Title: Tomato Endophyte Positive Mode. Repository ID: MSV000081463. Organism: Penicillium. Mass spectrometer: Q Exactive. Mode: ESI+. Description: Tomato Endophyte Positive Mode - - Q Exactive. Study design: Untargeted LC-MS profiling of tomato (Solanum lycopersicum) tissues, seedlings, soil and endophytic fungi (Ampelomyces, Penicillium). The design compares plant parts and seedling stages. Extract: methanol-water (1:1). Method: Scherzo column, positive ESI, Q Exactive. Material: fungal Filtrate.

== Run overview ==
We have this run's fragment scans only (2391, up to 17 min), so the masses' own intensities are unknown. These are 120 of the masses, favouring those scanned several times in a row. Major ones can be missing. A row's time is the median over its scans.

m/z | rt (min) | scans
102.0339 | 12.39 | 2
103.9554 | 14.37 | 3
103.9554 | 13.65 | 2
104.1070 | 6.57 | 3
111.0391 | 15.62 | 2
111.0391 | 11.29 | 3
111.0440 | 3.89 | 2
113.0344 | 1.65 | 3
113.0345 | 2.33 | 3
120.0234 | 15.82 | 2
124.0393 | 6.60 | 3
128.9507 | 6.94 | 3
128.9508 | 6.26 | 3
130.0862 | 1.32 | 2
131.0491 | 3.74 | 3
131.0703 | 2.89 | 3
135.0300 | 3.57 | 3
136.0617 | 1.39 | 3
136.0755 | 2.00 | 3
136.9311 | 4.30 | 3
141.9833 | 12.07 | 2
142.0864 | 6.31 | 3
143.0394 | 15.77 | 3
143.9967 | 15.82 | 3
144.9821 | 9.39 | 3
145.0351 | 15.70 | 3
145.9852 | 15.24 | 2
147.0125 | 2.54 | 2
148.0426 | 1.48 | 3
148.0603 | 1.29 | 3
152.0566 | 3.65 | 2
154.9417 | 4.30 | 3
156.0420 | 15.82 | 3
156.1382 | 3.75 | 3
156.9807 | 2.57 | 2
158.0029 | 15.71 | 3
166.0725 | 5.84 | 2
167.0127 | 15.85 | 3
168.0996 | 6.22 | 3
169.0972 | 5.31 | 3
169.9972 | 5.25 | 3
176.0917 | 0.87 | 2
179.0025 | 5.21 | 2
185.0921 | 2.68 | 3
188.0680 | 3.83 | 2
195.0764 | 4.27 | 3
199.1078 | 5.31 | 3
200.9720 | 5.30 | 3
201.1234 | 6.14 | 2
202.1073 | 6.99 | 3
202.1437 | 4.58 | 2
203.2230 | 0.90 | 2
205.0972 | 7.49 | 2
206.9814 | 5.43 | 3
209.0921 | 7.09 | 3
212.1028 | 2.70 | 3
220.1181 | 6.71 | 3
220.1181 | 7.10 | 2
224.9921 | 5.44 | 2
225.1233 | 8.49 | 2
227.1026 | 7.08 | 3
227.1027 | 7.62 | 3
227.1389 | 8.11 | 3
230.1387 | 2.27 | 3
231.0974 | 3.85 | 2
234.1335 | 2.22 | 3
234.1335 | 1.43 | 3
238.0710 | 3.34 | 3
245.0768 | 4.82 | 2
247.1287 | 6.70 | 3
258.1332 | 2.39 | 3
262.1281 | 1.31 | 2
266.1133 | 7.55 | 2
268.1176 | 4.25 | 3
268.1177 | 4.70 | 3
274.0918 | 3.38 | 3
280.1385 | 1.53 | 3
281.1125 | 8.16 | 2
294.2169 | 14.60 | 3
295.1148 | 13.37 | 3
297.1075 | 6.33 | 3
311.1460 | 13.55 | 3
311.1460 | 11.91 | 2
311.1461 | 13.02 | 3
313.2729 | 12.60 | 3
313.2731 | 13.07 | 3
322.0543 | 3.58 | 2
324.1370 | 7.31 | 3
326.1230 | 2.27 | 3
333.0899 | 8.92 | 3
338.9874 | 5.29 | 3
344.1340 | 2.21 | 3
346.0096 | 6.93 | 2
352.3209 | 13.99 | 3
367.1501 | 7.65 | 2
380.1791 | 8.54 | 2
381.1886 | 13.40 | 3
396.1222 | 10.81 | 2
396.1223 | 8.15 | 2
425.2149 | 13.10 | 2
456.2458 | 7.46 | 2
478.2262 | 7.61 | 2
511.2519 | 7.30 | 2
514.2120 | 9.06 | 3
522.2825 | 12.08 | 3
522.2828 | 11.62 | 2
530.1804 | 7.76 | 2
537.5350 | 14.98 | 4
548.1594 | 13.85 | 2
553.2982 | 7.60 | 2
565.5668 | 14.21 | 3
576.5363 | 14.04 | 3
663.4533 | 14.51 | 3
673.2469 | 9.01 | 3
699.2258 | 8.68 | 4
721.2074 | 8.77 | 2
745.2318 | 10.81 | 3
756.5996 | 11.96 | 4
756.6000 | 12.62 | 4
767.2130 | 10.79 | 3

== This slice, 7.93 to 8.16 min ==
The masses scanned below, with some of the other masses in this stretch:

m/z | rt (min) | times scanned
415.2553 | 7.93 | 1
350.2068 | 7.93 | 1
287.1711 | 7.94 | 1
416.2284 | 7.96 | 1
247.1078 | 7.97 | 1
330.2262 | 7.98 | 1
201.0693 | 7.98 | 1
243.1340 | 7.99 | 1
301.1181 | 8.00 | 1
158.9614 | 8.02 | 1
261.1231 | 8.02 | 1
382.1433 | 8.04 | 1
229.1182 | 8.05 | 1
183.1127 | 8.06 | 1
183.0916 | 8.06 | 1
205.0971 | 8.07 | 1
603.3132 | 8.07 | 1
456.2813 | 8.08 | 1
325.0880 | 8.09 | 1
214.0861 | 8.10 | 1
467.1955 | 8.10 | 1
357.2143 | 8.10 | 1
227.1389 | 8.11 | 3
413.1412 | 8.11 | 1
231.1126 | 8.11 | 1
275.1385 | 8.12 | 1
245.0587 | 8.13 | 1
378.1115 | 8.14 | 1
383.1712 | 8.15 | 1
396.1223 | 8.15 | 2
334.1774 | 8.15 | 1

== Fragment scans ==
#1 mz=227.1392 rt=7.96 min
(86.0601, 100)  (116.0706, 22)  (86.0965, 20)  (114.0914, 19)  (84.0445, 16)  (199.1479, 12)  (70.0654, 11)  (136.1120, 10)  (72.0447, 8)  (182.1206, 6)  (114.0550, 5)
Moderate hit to cyclo(L-Leu-L-4-Hyp), CC(C)CC1NC(=O)C2CC(O)CN2C1=O; C11H18N2O3 as [M+H]+. The formula is firmer than the structure. Compound class: Carboxylic acids and derivatives.
Peak assignments:
- 70.0654 C4H8N+
- 72.0447 C3H6NO+
- 86.0601 C4H8NO+
- 86.0965 C5H12N+
- 114.0550 C5H8NO2+
- 114.0914 C6H12NO+
- 136.1120 C9H14N+

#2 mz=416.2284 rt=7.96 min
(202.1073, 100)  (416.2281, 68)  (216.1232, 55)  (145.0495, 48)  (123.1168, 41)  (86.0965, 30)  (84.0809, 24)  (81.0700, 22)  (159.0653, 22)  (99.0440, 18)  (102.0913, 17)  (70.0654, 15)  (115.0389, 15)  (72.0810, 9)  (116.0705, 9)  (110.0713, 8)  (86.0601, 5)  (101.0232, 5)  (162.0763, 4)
Ion C20H34NO8+, likely [M+H]+ of C20H33NO8; structure open.
Peak assignments:
- 70.0654 C4H8N+
- 72.0810 C4H10N+
- 81.0700 C6H9+
- 84.0809 C5H10N+
- 86.0601 C4H8NO+
- 86.0965 C5H12N+
- 99.0440 C5H7O2+
- 101.0232 C4H5O3+
- 102.0913 C5H12NO+
- 115.0389 C5H7O3+
- 116.0705 C5H10NO2+
- 123.1168 C9H15+
- 145.0495 C6H9O4+
- 159.0653 C7H11O4+
- 162.0763 C6H12NO4+
- 202.1073 C9H16NO4+
- 216.1232 C10H18NO4+
- 416.2281 precursor
Chance of each structure for C20H33NO8 [M+H]+:
- COC(=O)CCC(=O)OC1CC(C)(C)N(CCOC(=O)CCC(=O)O)C(C)(C)C1 (in silico): 0.21
- not listed: 0.79

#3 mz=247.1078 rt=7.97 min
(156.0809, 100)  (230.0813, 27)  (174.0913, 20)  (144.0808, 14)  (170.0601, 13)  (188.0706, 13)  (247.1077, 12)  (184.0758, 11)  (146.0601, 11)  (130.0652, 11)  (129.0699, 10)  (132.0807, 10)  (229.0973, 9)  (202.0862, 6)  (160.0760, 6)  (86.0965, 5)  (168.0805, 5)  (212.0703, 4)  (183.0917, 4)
Ion C13H15N2O3+, likely [M+H]+ of C13H14N2O3; structure open.
Peak assignments:
- 129.0699 C10H9+
- 130.0652 C9H8N+
- 132.0807 C9H10N+
- 144.0808 C10H10N+
- 146.0601 C9H8NO+
- 156.0809 C11H10N+
- 160.0760 C10H10NO+
- 168.0805 C12H10N+
- 170.0601 C11H8NO+
- 174.0913 C11H12NO+
- 183.0917 C12H11N2+
- 184.0758 C12H10NO+
- 188.0706 C11H10NO2+
- 202.0862 C12H12NO2+
- 212.0703 C13H10NO2+
- 229.0973 C13H13N2O2+
- 230.0813 C13H12NO3+
- 247.1077 precursor
Chance of each structure for C13H14N2O3 [M+H]+:
- O=C(O)C1Cc2c([nH]c3ccccc23)C(CO)N1: 0.43
- 2-amino-5-(1H-indol-3-yl)-4-oxopentanoic acid, NC(CC(=O)Cc1c[nH]c2ccccc12)C(=O)O: 0.04
- not listed: 0.53

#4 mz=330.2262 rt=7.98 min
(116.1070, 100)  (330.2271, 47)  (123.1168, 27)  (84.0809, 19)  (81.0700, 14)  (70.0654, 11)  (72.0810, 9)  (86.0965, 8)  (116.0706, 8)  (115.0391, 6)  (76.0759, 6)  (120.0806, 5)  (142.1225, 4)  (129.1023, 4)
Ion C17H32NO5+, likely [M+H]+ of C17H31NO5; structure open. Likely class: Fatty Acyls.
Peak assignments:
- 70.0654 C4H8N+
- 72.0810 C4H10N+
- 76.0759 C3H10NO+
- 81.0700 C6H9+
- 84.0809 C5H10N+
- 86.0965 C5H12N+
- 115.0391 C5H7O3+
- 116.0706 C5H10NO2+
- 116.1070 C6H14NO+
- 120.0806 C8H10N+
- 123.1168 C9H15+
- 142.1225 C8H16NO+
- 330.2271 precursor
Chance of each structure for C17H31NO5 [M+H]+:
- COCCN1C(C)(C)CC(OC(=O)CCCC(=O)O)CC1(C)C (in silico): 0.09
- COCCN1C(C)(C)CC(OC(=O)CCC(=O)OC)CC1(C)C (in silico): 0.06
- not listed: 0.85

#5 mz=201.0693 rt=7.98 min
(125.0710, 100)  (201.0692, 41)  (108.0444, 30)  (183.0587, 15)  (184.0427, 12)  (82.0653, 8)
The ion is C8H13N2O2S+.
Peak assignments:
- 82.0653 C5H8N+
- 108.0444 C6H6NO+
- 125.0710 C6H9N2O+
- 183.0587 C8H11N2OS+
- 184.0427 C8H10NO2S+
- 201.0692 precursor

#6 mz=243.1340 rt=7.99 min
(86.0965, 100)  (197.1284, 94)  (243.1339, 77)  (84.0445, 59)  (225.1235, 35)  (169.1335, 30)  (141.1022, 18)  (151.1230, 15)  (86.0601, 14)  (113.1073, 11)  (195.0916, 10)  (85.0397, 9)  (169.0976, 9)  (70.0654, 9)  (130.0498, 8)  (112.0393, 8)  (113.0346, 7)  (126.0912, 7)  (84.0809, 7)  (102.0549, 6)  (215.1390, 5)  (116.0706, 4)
Ion C11H19N2O4+, likely [M+H]+ of C11H18N2O4; structure open. Likely class: Carboxylic acids and derivatives.
Peak assignments:
- 70.0654 C4H8N+
- 84.0445 C4H6NO+
- 84.0809 C5H10N+
- 85.0397 C3H5N2O+
- 86.0601 C4H8NO+
- 86.0965 C5H12N+
- 102.0549 C4H8NO2+
- 112.0393 C5H6NO2+
- 113.0346 C4H5N2O2+
- 113.1073 C6H13N2+
- 116.0706 C5H10NO2+
- 126.0912 C7H12NO+
- 130.0498 C5H8NO3+
- 141.1022 C7H13N2O+
- 151.1230 C9H15N2+
- 169.0976 C8H13N2O2+
- 169.1335 C9H17N2O+
- 197.1284 C10H17N2O2+
- 215.1390 C10H19N2O3+
- 225.1235 C11H17N2O3+
- 243.1339 precursor
Chance of each structure for C11H18N2O4 [M+H]+:
- CC(C)CC1NC(=O)C(CCC(=O)O)NC1=O: 0.18
- not listed: 0.82

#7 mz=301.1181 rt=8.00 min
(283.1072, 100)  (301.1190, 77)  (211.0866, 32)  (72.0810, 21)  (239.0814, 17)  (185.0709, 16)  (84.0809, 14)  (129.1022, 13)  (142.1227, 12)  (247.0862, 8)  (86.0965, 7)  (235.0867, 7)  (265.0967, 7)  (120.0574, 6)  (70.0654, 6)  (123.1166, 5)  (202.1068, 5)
[M+H]+ of C16H16N2O4; best candidate, uncertain: 3,4,5-trihydroxy-1-(9H-pyrido[3,4-b]indol-1-yl)pentan-1-one, O=C(CC(O)C(O)CO)c1nccc2c1[nH]c1ccccc12. Likely class: Harmala alkaloids.
Peak assignments:
- 70.0654 C4H8N+
- 72.0810 C4H10N+
- 84.0809 C5H10N+
- 185.0709 C11H9N2O+
- 211.0866 C13H11N2O+
- 235.0867 C15H11N2O+
- 239.0814 C14H11N2O2+
- 247.0862 C16H11N2O+
- 265.0967 C16H13N2O2+
- 283.1072 C16H15N2O3+
- 301.1190 precursor
Chance of each structure for C16H16N2O4 [M+H]+:
- 3,4,5-trihydroxy-1-(9H-pyrido[3,4-b]indol-1-yl)pentan-1-one, O=C(CC(O)C(O)CO)c1nccc2c1[nH]c1ccccc12: 0.59
- 3,4,5-trihydroxy-2-(9H-pyrido[3,4-b]indol-1-yl)pentanal, O=CC(c1nccc2c1[nH]c1ccccc12)C(O)C(O)CO: 0.03
- not listed: 0.38

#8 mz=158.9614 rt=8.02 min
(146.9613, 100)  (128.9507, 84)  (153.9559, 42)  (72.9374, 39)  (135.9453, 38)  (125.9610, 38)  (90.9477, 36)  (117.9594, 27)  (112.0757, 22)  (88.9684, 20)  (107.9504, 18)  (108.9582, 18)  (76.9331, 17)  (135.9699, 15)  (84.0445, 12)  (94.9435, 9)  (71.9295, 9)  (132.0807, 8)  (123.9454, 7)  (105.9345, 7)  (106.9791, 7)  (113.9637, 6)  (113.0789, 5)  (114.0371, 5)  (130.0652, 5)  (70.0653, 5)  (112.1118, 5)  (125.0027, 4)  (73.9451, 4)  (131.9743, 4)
Reads as salt cluster ion.

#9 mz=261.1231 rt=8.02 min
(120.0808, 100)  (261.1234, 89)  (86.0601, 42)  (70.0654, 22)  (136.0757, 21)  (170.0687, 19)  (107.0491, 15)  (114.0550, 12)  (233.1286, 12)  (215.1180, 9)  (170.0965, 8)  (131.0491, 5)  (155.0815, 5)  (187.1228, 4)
Ion C14H17N2O3+, likely [M+H]+ of C14H16N2O3; structure open. Likely class: Carboxylic acids and derivatives.
Peak assignments:
- 70.0654 C4H8N+
- 86.0601 C4H8NO+
- 107.0491 C7H7O+
- 114.0550 C5H8NO2+
- 120.0808 C8H10N+
- 131.0491 C9H7O+
- 136.0757 C8H10NO+
- 155.0815 C7H11N2O2+
- 170.0687 C7H10N2O3+•
- 170.0965 C12H12N+
- 187.1228 C12H15N2+
- 215.1180 C13H15N2O+
- 233.1286 C13H17N2O2+
- 261.1234 precursor

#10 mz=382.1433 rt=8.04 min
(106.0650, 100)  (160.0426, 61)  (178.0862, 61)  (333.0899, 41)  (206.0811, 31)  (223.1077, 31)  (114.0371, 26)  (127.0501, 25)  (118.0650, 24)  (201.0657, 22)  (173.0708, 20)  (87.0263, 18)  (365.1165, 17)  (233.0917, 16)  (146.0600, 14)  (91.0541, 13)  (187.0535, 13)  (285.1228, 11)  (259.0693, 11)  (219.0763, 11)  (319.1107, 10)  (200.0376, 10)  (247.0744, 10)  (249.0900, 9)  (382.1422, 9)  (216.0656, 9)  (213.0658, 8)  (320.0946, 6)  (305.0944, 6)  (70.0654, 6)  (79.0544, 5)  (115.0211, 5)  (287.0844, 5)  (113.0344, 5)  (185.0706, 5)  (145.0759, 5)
Ion C17H24N3O5S+, likely [M+H]+ of C17H23N3O5S; structure open. Likely class: Carboxylic acids and derivatives.
Peak assignments:
- 70.0654 C4H8N+
- 79.0544 C6H7+
- 87.0263 C4H7S+
- 91.0541 C7H7+
- 106.0650 C7H8N+
- 113.0344 C4H5N2O2+
- 114.0371 C5H8NS+
- 115.0211 C5H7OS+
- 118.0650 C8H8N+
- 127.0501 C5H7N2O2+
- 145.0759 C9H9N2+
- 146.0600 C9H8NO+
- 160.0426 C6H10NO2S+
- 173.0708 C10H9N2O+
- 178.0862 C10H12NO2+
- 185.0706 C11H9N2O+
- 200.0376 C8H10NO3S+
- 201.0657 C11H9N2O2+
- 206.0811 C11H12NO3+
- 213.0658 C12H9N2O2+
- 219.0763 C11H11N2O3+
- 223.1077 C11H15N2O3+
- 233.0917 C12H13N2O3+
- 247.0744 C9H15N2O4S+
- 249.0900 C9H17N2O4S+
- 285.1228 C16H17N2O3+
- 287.0844 C15H15N2O2S+
- 305.0944 C15H17N2O3S+
- 319.1107 C16H19N2O3S+
- 320.0946 C16H18NO4S+
- 333.0899 C16H17N2O4S+
- 365.1165 C17H21N2O5S+
- 382.1422 precursor
Chance of each structure for C17H23N3O5S [M+H]+:
- COC(=O)C(NC(=O)C(N)c1ccccc1)C1NC(C(=O)O)C(C)(C)S1 (in silico): 0.14
- not listed: 0.86

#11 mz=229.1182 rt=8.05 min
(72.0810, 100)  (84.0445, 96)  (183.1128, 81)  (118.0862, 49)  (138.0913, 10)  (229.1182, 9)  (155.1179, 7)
The ion is C10H17N2O4+. Likely class: Carboxylic acids and derivatives.
Peak assignments:
- 72.0810 C4H10N+
- 84.0445 C4H6NO+
- 118.0862 C5H12NO2+
- 138.0913 C8H12NO+
- 155.1179 C8H15N2O+
- 183.1128 C9H15N2O2+
- 229.1182 precursor
Chance of each structure for C10H16N2O4 [M+H]+:
- Pyroglutamylvaline, CC(C)C(NC(=O)C1CCC(=O)N1)C(=O)O: 0.29
- 3-(3,6-dioxo-5-propan-2-ylpiperazin-2-yl)propanoic acid, CC(C)C1NC(=O)C(CCC(=O)O)NC1=O: 0.07
- not listed: 0.64

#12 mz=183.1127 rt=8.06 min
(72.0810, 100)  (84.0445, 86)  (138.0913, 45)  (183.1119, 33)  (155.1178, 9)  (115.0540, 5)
The ion is C9H15N2O2+. Likely class: Carboxylic acids and derivatives. May be an in-source fragment.
Peak assignments:
- 72.0810 C4H10N+
- 84.0445 C4H6NO+
- 138.0913 C8H12NO+
- 155.1178 C8H15N2O+
- 183.1119 precursor

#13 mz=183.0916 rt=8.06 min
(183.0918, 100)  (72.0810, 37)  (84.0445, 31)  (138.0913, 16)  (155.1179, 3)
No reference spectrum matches. No formula scored well. By mass alone: 72.0810 C4H10N+.

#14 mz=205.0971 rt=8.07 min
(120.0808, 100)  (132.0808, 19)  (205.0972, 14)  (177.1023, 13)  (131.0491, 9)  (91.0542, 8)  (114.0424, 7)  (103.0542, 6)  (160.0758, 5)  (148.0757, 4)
The ion is C11H13N2O2+. Likely class: Carboxylic acids and derivatives.
Peak assignments:
- 91.0542 C7H7+
- 103.0542 C8H7+
- 120.0808 C8H10N+
- 131.0491 C9H7O+
- 132.0808 C9H10N+
- 148.0757 C9H10NO+
- 160.0758 C10H10NO+
- 177.1023 C10H13N2O+
- 205.0972 precursor

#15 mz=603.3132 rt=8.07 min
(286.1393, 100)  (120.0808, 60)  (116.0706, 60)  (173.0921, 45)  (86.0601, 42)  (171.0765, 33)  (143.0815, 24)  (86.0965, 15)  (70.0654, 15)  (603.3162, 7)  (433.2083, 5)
Ion C29H43N6O8+, likely [M+H]+ of C29H42N6O8; structure open.
Peak assignments:
- 70.0654 C4H8N+
- 86.0601 C4H8NO+
- 86.0965 C5H12N+
- 116.0706 C5H10NO2+
- 120.0808 C8H10N+
- 143.0815 C6H11N2O2+
- 171.0765 C7H11N2O3+
- 173.0921 C7H13N2O3+
- 286.1393 C12H20N3O5+
- 433.2083 C21H29N4O6+
- 603.3162 precursor

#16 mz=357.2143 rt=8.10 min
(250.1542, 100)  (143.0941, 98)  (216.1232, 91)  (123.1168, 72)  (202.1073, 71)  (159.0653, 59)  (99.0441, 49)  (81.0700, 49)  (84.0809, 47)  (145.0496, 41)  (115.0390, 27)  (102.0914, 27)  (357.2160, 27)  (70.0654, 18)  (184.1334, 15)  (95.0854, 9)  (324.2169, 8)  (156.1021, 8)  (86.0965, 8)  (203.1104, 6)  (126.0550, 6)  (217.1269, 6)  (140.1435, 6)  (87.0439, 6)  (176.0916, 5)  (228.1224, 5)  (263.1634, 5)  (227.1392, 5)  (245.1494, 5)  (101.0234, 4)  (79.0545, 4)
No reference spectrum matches. No formula scored well. By mass alone: 156.1021 C8H14NO2+, 145.0496 C6H9O4+, 140.1435 C9H18N+, 126.0550 C6H8NO2+, 123.1168 C9H15+, 115.0390 C5H7O3+, 102.0914 C5H12NO+, 99.0441 C5H7O2+, 95.0854 C7H11+, 87.0439 C4H7O2+, 86.0965 C5H12N+, 84.0809 C5H10N+, 81.0700 C6H9+, 70.0654 C4H8N+. Possible markers: 84.0809 (lysine or pipecolate immonium), 70.0654 (proline immonium).

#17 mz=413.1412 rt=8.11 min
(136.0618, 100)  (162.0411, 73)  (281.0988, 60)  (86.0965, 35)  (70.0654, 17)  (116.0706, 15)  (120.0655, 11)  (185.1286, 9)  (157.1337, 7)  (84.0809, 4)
Level 3: C15H20N6O8 | [M+H]+ | N6-Threonylcarbamoyladenosine or isomer | OC1C(CO)OC(n2cnc3c(NC(=O)NC(C(=O)O)C(C)O)ncnc32)C1O. Compound class: Nucleosides, nucleotides, and analogues / Purine nucleosides.
Peak assignments:
- 120.0655 C4H10NO3+
- 136.0618 C5H6N5+
- 162.0411 C6H4N5O+
- 281.0988 C10H13N6O4+

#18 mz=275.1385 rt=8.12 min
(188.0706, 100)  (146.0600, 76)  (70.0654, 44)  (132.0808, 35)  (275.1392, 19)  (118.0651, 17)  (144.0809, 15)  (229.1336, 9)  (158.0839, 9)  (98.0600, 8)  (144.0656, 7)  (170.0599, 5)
Tentatively 3-(1H-indol-3-yl)-2-(2-methylpropanamido)propanoic acid, CC(C)C(=O)NC(Cc1c[nH]c2ccccc12)C(=O)O or a related isomer (C15H18N2O3, [M+H]+). Likely class: Indoles and derivatives.
Peak assignments:
- 70.0654 C4H8N+
- 98.0600 C5H8NO+
- 118.0651 C8H8N+
- 132.0808 C9H10N+
- 144.0656 C6H10NO3+
- 144.0809 C10H10N+
- 146.0600 C9H8NO+
- 170.0599 C11H8NO+
- 188.0706 C11H10NO2+
- 229.1336 C14H17N2O+
- 275.1392 precursor

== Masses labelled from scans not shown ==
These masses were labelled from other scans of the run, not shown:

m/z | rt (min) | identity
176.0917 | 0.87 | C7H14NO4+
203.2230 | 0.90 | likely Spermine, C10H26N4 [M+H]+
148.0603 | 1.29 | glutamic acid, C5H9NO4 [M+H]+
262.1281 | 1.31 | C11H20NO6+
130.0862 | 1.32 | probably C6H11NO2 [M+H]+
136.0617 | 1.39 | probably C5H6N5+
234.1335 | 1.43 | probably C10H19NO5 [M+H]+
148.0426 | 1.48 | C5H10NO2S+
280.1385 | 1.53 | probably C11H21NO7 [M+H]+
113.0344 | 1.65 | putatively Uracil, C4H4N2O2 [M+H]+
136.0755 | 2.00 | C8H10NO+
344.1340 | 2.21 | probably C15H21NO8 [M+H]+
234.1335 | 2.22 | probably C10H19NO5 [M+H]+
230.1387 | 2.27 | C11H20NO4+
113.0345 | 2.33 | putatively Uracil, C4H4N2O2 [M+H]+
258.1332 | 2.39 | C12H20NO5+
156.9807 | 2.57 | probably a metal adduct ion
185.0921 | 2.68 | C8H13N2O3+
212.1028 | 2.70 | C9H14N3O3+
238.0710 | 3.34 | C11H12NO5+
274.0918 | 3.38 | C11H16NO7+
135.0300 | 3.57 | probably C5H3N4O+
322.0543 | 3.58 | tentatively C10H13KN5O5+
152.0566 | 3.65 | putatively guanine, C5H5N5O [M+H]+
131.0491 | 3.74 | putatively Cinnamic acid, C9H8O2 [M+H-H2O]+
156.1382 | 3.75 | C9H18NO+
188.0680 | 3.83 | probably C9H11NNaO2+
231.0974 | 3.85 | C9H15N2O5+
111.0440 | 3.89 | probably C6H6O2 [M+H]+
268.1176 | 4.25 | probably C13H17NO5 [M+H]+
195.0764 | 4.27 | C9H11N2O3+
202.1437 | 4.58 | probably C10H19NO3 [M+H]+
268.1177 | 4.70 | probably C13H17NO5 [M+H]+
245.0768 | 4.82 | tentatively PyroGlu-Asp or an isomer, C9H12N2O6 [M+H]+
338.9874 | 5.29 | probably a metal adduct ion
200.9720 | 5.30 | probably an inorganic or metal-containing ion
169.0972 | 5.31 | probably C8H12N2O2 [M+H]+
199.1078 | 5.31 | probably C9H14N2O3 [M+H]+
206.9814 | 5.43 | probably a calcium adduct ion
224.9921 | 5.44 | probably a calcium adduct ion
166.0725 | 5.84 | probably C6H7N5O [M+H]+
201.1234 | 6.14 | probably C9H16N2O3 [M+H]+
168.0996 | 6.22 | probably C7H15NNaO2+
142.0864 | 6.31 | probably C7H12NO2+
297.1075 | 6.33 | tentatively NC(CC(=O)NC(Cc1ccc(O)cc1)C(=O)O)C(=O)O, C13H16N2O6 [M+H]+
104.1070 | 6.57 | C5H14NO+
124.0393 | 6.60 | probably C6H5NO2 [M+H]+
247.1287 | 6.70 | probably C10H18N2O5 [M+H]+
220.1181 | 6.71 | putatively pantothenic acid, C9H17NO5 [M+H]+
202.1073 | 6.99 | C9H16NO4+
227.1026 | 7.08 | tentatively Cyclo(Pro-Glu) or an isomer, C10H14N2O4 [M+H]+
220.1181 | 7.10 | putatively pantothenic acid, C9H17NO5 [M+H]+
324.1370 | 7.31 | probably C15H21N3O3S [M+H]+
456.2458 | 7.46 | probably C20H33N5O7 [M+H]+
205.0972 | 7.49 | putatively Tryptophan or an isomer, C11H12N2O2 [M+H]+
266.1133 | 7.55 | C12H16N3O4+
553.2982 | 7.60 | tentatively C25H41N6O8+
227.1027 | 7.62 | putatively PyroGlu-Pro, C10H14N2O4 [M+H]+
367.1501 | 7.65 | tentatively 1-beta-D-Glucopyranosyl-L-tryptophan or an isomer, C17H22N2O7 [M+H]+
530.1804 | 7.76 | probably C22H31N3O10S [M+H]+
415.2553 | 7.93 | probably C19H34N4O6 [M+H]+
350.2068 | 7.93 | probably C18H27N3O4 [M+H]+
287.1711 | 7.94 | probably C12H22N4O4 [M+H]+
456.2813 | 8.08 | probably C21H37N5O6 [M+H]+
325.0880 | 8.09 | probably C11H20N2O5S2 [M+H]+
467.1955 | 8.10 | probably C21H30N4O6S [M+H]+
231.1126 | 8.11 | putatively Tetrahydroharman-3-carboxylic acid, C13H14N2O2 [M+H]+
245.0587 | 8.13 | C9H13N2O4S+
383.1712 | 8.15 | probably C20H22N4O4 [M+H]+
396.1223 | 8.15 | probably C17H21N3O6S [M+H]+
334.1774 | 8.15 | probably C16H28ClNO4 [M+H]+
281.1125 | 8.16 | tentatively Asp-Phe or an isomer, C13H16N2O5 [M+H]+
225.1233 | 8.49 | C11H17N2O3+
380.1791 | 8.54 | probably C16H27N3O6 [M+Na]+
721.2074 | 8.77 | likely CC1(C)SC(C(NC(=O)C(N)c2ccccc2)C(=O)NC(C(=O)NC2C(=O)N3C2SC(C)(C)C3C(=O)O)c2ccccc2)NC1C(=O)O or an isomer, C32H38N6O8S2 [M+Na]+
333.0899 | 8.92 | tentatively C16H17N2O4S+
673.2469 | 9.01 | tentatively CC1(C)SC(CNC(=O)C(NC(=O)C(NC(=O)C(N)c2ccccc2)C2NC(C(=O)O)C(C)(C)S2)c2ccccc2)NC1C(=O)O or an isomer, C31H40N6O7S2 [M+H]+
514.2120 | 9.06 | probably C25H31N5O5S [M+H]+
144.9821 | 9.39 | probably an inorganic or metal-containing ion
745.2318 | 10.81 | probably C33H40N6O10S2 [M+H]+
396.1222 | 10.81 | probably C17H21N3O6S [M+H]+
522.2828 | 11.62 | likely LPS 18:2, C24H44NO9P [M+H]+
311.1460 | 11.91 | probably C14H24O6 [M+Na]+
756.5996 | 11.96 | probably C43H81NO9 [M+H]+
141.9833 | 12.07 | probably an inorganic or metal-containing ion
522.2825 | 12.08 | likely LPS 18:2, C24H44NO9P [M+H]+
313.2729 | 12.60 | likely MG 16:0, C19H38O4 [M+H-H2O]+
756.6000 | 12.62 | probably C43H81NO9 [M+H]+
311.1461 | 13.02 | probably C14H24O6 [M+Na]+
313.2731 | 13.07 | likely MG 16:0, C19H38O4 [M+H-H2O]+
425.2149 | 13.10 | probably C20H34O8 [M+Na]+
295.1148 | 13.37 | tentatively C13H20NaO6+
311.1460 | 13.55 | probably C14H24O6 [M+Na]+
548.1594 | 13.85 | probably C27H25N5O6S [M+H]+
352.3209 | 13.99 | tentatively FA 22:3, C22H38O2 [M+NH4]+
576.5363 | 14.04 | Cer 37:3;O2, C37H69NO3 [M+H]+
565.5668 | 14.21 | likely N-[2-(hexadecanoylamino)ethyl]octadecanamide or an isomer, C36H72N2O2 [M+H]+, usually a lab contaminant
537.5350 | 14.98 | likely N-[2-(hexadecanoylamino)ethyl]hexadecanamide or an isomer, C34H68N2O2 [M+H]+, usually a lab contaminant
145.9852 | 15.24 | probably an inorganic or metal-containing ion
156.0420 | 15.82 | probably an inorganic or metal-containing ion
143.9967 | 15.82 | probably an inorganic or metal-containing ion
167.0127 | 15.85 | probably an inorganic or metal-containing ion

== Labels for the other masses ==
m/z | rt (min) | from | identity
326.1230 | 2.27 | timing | probably [M+H-H2O]+ of the molecule that gives 344.1340 (C15H21NO8)
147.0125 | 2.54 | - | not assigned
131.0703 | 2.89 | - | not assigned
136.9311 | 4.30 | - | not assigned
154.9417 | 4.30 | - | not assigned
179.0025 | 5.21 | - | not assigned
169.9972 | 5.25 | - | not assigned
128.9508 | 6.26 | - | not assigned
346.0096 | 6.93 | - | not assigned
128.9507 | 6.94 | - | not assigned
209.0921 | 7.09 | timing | probably [M+H-H2O]+ of the molecule that gives 227.1026 (tentatively Cyclo(Pro-Glu) or an isomer)
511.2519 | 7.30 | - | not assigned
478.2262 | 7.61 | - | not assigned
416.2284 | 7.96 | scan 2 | probably C20H33NO8 [M+H]+
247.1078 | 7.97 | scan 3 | probably C13H14N2O3 [M+H]+
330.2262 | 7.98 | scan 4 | probably C17H31NO5 [M+H]+
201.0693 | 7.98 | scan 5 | C8H13N2O2S+
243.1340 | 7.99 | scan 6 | probably C11H18N2O4 [M+H]+
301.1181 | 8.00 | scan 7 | tentatively 3,4,5-trihydroxy-1-(9H-pyrido[3,4-b]indol-1-yl)pentan-1-one, C16H16N2O4 [M+H]+
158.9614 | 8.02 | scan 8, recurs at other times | probably a salt cluster ion (perhaps background, or a peak's tail)
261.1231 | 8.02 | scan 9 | probably C14H16N2O3 [M+H]+
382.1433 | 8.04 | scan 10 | probably C17H23N3O5S [M+H]+
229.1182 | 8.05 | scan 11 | C10H17N2O4+
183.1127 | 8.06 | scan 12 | C9H15N2O2+
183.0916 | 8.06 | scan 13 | not assigned
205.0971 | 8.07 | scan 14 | C11H13N2O2+
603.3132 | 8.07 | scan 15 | probably C29H42N6O8 [M+H]+
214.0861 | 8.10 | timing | probably [M+H-NH3]+ of the molecule that gives 231.1126 (putatively Tetrahydroharman-3-carboxylic acid)
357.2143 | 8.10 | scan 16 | not assigned
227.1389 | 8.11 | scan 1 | tentatively cyclo(L-Leu-L-4-Hyp) or an isomer, C11H18N2O3 [M+H]+
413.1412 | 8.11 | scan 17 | tentatively N6-Threonylcarbamoyladenosine or an isomer, C15H20N6O8 [M+H]+
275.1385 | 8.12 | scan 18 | tentatively 3-(1H-indol-3-yl)-2-(2-methylpropanamido)propanoic acid or an isomer, C15H18N2O3 [M+H]+
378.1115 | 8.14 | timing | probably [M+H-H2O]+ of the molecule that gives 396.1223 (C17H21N3O6S)
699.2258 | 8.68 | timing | probably [M+H]+ of the molecule that gives 721.2074 (C32H38N6O8S2)
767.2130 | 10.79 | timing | probably [M+Na]+ of the molecule that gives 745.2318 (C33H40N6O10S2)
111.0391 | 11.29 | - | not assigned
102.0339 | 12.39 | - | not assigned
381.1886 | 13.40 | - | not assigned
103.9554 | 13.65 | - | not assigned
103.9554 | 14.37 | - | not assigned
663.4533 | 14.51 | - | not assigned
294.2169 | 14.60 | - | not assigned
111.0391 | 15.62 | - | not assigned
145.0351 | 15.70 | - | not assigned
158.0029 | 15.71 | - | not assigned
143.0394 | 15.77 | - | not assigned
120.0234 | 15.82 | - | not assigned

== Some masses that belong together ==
- At 2.21 min, 2 masses probably come from one molecule, C15H21NO8: 344.1340 [M+H]+ and 326.1230 [M+H-H2O]+.
- At 7.08 min, 2 masses probably come from one molecule, tentatively Cyclo(Pro-Glu) or an isomer (C10H14N2O4): 227.1026 [M+H]+ and 209.0921 [M+H-H2O]+.
- At 8.11 min, 2 masses probably come from one molecule, putatively Tetrahydroharman-3-carboxylic acid (C13H14N2O2): 231.1126 [M+H]+ and 214.0861 [M+H-NH3]+.
- At 8.15 min, 2 masses probably come from one molecule, C17H21N3O6S: 396.1223 [M+H]+ and 378.1115 [M+H-H2O]+.
- At 8.77 min, 2 masses probably come from one molecule, likely CC1(C)SC(C(NC(=O)C(N)c2ccccc2)C(=O)NC(C(=O)NC2C(=O)N3C2SC(C)(C)C3C(=O)O)c2ccccc2)NC1C(=O)O or an isomer (C32H38N6O8S2): 721.2074 [M+Na]+ and 699.2258 [M+H]+.
- At 10.81 min, 2 masses probably come from one molecule, C33H40N6O10S2: 745.2318 [M+H]+ and 767.2130 [M+Na]+.